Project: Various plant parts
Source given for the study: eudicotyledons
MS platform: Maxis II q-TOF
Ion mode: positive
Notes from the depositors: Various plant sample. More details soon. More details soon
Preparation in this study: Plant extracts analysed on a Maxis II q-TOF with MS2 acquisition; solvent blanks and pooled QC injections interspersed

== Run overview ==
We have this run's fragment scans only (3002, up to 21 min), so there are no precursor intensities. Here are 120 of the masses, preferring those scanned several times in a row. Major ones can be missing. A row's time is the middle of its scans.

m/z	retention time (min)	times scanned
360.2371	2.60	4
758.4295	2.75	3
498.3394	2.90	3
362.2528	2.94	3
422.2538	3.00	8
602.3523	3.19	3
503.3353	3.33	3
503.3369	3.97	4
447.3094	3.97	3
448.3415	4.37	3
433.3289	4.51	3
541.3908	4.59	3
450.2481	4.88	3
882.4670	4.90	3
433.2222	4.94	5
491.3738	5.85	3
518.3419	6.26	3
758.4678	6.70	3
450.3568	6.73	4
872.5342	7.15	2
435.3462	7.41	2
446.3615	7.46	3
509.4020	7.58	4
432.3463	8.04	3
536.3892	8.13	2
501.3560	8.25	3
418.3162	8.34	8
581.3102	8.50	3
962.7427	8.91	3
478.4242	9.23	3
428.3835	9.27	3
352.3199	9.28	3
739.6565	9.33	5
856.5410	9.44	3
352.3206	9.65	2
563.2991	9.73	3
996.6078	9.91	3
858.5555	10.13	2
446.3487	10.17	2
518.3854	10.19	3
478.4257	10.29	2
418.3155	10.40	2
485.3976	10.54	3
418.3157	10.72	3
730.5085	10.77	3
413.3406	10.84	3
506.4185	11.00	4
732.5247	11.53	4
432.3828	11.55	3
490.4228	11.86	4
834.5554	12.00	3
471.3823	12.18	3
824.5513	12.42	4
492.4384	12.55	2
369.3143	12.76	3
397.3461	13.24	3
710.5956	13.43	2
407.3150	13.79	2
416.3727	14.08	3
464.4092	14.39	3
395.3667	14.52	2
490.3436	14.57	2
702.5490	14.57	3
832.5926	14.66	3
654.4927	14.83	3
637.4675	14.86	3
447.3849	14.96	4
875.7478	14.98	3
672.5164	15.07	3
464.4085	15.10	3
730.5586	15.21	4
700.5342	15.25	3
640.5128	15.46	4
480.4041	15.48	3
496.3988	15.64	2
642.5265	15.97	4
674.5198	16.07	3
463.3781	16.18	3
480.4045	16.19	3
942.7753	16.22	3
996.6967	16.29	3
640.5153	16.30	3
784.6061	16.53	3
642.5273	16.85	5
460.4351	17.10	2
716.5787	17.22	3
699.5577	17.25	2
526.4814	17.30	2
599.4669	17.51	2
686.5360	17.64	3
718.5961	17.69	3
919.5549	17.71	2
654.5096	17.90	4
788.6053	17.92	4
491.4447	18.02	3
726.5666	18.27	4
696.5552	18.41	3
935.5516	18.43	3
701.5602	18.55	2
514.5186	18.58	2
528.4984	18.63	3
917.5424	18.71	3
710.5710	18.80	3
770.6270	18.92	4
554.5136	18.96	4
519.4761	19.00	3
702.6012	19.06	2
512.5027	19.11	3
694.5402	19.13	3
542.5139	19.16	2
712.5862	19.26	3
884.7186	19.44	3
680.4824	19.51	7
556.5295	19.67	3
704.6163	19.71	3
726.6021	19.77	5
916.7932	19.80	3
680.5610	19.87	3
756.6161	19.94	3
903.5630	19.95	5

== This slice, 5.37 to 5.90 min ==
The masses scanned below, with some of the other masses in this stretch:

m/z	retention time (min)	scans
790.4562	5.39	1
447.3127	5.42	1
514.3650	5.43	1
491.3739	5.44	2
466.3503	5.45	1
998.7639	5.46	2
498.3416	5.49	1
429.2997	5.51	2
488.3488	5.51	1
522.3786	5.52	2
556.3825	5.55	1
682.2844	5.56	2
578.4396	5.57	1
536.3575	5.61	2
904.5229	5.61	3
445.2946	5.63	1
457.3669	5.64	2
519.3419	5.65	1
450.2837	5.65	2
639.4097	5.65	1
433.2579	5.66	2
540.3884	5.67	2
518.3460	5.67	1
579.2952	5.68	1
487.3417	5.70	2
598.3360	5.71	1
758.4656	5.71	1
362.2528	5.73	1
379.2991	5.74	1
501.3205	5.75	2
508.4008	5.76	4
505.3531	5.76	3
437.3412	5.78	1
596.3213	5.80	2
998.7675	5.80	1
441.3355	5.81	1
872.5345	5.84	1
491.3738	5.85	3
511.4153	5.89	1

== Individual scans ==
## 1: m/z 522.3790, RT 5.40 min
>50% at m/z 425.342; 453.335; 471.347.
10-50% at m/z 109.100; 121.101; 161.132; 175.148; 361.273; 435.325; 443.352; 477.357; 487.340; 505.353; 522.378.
Likely formula C30H48O6 ([M+NH4]+, ion C30H52NO6+). (p = 0.96).
Fragment ions:
  109.100 C8H13+
  361.273 C23H37O3+
  425.342 C29H45O2+
  443.352 C29H47O3+ loss of CH5NO3
  477.357 C29H49O5+ loss of CH3NO
  487.340 C30H47O5+ loss of H2O + NH3
  505.353 C30H49O6+ loss of NH3
  522.378 C30H52NO6+ precursor

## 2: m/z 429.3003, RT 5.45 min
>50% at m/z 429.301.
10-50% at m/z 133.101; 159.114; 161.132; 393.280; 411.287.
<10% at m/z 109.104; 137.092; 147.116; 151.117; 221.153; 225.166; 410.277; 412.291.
Tentative composition C27H41O4+. (p = 0.87).
Fragment ions:
  221.153 C14H21O2+
  225.166 C17H21+
  393.280 C27H37O2+ loss of 2 H2O
  411.287 C27H39O3+ loss of H2O
  429.301 C27H41O4+ precursor

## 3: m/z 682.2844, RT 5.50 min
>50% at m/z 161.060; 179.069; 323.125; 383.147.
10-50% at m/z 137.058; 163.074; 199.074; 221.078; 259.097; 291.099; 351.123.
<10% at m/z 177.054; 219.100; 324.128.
Tentative formulas, best first: C36H44NO12+, score 0.13.

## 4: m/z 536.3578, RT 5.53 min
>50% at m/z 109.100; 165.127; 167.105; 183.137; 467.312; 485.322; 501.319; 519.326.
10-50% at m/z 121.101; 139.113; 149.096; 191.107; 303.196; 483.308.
The ion is C30H50NO7+. (p = 0.99).
Fragment ions:
  109.100 C8H13+
  139.113 C9H15O+
  149.096 C10H13O+
  165.127 C11H17O+
  167.105 C10H15O2+
  183.137 C11H19O2+
  191.107 C12H15O2+
  303.196 C19H27O3+
  483.308 C30H43O5+ loss of 2 H2O + NH3
  501.319 C30H45O6+ loss of H2O + NH3
  519.326 C30H47O7+ loss of NH3

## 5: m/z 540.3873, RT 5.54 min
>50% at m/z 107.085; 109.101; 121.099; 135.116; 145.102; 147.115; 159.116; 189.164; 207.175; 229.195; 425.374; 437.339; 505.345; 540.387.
Likely formula C30H50O7 ([M+NH4]+, ion C30H54NO7+). (p = 0.96).
Fragment ions:
  107.085 C8H11+
  109.101 C8H13+
  145.102 C11H13+
  189.164 C14H21+
  207.175 C14H23O+
  229.195 C17H25+
  540.387 C30H54NO7+ precursor

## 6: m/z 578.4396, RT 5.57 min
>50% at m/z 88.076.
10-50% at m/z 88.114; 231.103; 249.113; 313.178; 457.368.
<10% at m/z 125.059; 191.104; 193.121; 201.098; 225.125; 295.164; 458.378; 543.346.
Small ions: 88.114 C5H14N+, 88.076 C4H10NO+.

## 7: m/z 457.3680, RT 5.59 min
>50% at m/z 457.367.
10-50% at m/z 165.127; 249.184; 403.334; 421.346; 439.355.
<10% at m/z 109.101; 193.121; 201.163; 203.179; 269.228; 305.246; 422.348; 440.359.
Likely formula C30H48O3 ([M+H]+, ion C30H49O3+). (p = 0.87).
Fragment ions:
  109.101 C8H13+
  165.127 C11H17O+
  193.121 C12H17O2+
  201.163 C15H21+
  203.179 C15H23+
  249.184 C16H25O2+
  269.228 C20H29+
  305.246 C20H33O2+
  403.334 C30H43+ loss of 3 H2O
  421.346 C30H45O+ loss of 2 H2O
  439.355 C30H47O2+ loss of H2O
  457.367 C30H49O3+ precursor

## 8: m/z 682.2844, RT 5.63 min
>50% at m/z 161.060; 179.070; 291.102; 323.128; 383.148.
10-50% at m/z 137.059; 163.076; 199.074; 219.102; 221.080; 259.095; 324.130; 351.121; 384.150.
Tentative formulas, best first: C36H44NO12+, score 0.11.

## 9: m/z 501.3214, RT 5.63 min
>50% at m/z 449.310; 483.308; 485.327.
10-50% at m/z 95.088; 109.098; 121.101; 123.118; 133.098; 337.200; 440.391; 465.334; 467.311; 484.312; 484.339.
The ion is C30H45O6+. Another ion of the same compound would help confirm this.

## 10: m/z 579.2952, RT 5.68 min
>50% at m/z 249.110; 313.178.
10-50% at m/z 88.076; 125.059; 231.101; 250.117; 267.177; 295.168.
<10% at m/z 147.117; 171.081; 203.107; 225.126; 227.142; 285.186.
Likely formula C32H44O8 ([M+Na]+, ion C32H44NaO8+). Another ion of the same compound would help confirm this. (p = 0.72).
Fragment ions:
  171.081 C12H11O+
  203.107 C13H15O2+
  267.177 C12H27O6+
  285.186 C19H25O2+

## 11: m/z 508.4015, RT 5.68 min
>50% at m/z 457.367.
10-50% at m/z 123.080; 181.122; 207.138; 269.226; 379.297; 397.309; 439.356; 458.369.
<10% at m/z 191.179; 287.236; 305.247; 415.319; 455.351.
Likely formula C30H50O5 ([M+NH4]+, ion C30H54NO5+).

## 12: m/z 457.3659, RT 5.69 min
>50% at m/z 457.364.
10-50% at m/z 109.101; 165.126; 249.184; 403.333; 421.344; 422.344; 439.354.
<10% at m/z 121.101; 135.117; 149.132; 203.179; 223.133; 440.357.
The ion is C30H49O3+. (p = 1.00).
Fragment ions:
  109.101 C8H13+
  165.126 C11H17O+
  203.179 C15H23+
  223.133 C13H19O3+
  249.184 C16H25O2+
  403.333 C30H43+ loss of 3 H2O
  421.344 C30H45O+ loss of 2 H2O
  439.354 C30H47O2+ loss of H2O
  457.364 C30H49O3+ precursor

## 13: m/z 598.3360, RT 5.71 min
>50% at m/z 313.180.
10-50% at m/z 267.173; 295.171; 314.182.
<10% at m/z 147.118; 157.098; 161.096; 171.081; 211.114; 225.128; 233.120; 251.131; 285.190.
Tentative composition C34H48NO8+. (p = 0.68).
Fragment ions:
  225.128 C16H17O+
  267.173 C19H23O+
  295.171 C20H23O2+
  313.180 C20H25O3+

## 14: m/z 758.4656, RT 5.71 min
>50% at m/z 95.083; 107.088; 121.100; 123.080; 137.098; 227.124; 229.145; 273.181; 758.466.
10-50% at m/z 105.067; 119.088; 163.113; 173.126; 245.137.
Small ions: 137.098 C9H13O+.

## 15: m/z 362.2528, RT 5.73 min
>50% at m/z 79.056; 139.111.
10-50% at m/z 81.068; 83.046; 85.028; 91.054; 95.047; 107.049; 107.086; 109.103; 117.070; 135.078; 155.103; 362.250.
Small ions: 79.056 C6H7+.

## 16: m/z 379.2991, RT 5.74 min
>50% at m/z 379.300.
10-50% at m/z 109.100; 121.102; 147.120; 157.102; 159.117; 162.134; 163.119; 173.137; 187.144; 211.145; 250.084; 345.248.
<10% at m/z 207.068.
Tentative composition C27H39O+. Another ion of the same compound would help confirm this.

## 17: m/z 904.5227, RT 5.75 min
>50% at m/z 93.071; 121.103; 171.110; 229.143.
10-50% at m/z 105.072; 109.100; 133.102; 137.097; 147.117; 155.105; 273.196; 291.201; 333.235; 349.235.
Small ions: 93.071 C7H9+.

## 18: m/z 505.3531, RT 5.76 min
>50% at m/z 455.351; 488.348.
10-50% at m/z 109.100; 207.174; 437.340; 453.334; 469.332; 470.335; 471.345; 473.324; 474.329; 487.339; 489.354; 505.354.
Tentative composition C30H49O6+. A better scan would help confirm this.

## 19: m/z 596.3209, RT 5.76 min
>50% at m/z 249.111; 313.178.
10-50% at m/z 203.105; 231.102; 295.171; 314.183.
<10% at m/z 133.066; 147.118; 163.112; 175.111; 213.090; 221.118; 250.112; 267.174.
Tentative composition C32H47NNaO8+. Another ion of the same compound would help confirm this. (p = 0.88).
Fragment ions:
  133.066 C9H9O+
  163.112 C11H15O+
  221.118 C13H17O3+
  231.102 C14H15O3+

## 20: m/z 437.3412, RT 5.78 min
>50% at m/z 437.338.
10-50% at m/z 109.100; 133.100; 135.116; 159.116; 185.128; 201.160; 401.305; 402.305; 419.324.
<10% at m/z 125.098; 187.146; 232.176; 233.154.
Tentative composition C30H45O2+. A better scan would help confirm this.

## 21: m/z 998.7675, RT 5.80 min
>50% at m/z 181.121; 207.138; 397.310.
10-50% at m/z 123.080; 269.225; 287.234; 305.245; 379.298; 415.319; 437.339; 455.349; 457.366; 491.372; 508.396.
No confident match or formula.

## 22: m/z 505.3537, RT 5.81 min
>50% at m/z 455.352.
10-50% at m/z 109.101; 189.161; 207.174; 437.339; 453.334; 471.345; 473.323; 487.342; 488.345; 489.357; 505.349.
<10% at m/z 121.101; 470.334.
Tentative composition C30H49O6+. A better scan would help confirm this.

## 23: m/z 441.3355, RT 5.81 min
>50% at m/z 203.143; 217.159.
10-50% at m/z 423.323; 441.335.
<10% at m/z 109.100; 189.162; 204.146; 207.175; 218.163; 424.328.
Likely formula C29H44O3 ([M+H]+, ion C29H45O3+). (p = 0.73). Likely class: Prenol lipids.
Structure candidates for C29H44O3 [M+H]+, most likely first:
  CC1(C)CCC2=C(C1)C1=CCC3C4(C)CCC(O)C(C)(CO)C4CCC3(C)C1(C)CC2=O (in silico) (0.11)
  CC1(C)CCC2=C(C1)C1(C)CCC3C(C)(CCC4C(C)(C)C(O)C(O)CC34C)C1=CC2=O (0.04)
  something else (0.85)
Fragment ions:
  109.100 C8H13+
  189.162 C14H21+
  203.143 C14H19O+
  207.175 C14H23O+
  217.159 C15H21O+
  423.323 C29H43O2+ loss of H2O
  441.335 C29H45O3+ precursor

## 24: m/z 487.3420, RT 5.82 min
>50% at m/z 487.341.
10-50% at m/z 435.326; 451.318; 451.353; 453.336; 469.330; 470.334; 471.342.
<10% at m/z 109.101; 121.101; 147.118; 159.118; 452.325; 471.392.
The ion is C30H47O5+.

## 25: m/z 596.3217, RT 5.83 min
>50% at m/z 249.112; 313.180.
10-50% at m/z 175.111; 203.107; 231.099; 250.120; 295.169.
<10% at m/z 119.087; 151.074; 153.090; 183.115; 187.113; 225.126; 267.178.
Tentative formulas, best first: C34H46NO8+, score 0.16.

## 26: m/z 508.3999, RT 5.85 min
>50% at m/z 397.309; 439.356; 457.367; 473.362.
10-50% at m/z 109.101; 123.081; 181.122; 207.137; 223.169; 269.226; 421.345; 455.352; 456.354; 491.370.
Likely formula C30H50O5 ([M+NH4]+, ion C30H54NO5+). (p = 0.88).
Fragment ions:
  109.101 C8H13+
  123.081 C8H11O+
  181.122 C11H17O2+
  207.137 C13H19O2+
  223.169 C14H23O2+
  269.226 C20H29+
  397.309 C27H41O2+
  455.352 C30H47O3+ loss of 2 H2O + NH3
  473.362 C30H49O4+ loss of H2O + NH3
  491.370 C30H51O5+ loss of NH3

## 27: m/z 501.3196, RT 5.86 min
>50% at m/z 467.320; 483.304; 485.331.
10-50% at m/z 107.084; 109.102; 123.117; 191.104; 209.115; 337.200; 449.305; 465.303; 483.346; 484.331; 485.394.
Tentative composition C30H45O6+. Possibly formed in the source.

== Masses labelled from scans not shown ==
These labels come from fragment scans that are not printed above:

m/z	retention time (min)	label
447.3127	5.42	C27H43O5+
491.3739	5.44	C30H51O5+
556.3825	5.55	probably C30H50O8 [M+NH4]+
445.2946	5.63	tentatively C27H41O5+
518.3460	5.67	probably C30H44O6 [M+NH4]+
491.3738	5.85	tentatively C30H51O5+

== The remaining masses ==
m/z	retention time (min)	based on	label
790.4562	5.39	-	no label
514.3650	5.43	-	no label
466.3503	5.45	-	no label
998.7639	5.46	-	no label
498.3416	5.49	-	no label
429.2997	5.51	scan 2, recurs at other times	tentatively C27H41O4+ (perhaps background, or a peak's tail)
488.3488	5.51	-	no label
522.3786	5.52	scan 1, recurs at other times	probably C30H48O6 [M+NH4]+ (perhaps background, or a peak's tail)
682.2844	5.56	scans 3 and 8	no label
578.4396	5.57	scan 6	no label
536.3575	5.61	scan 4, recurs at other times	C30H50NO7+ (perhaps background, or a peak's tail)
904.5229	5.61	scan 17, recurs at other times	no label (perhaps background, or a peak's tail)
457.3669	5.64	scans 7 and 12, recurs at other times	probably C30H48O3 [M+H]+ (perhaps background, or a peak's tail)
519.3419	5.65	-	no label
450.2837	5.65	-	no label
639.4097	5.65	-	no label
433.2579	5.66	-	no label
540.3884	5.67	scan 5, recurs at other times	probably C30H50O7 [M+NH4]+ (perhaps background, or a peak's tail)
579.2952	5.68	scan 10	probably C32H44O8 [M+Na]+
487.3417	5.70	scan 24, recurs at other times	probably C30H47O5+ (perhaps background, or a peak's tail)
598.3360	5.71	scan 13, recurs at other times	tentatively C34H48NO8+ (perhaps background, or a peak's tail)
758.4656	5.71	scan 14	no label
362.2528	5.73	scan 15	no label
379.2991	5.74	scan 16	tentatively C27H39O+
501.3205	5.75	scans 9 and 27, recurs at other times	probably C30H45O6+ (perhaps background, or a peak's tail)
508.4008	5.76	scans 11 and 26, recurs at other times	probably C30H50O5 [M+NH4]+ (perhaps background, or a peak's tail)
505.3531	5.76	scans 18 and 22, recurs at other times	tentatively C30H49O6+ (perhaps background, or a peak's tail)
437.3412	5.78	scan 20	tentatively C30H45O2+
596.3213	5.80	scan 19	tentatively C32H47NNaO8+
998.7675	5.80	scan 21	no label
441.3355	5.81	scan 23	probably C29H44O3 [M+H]+
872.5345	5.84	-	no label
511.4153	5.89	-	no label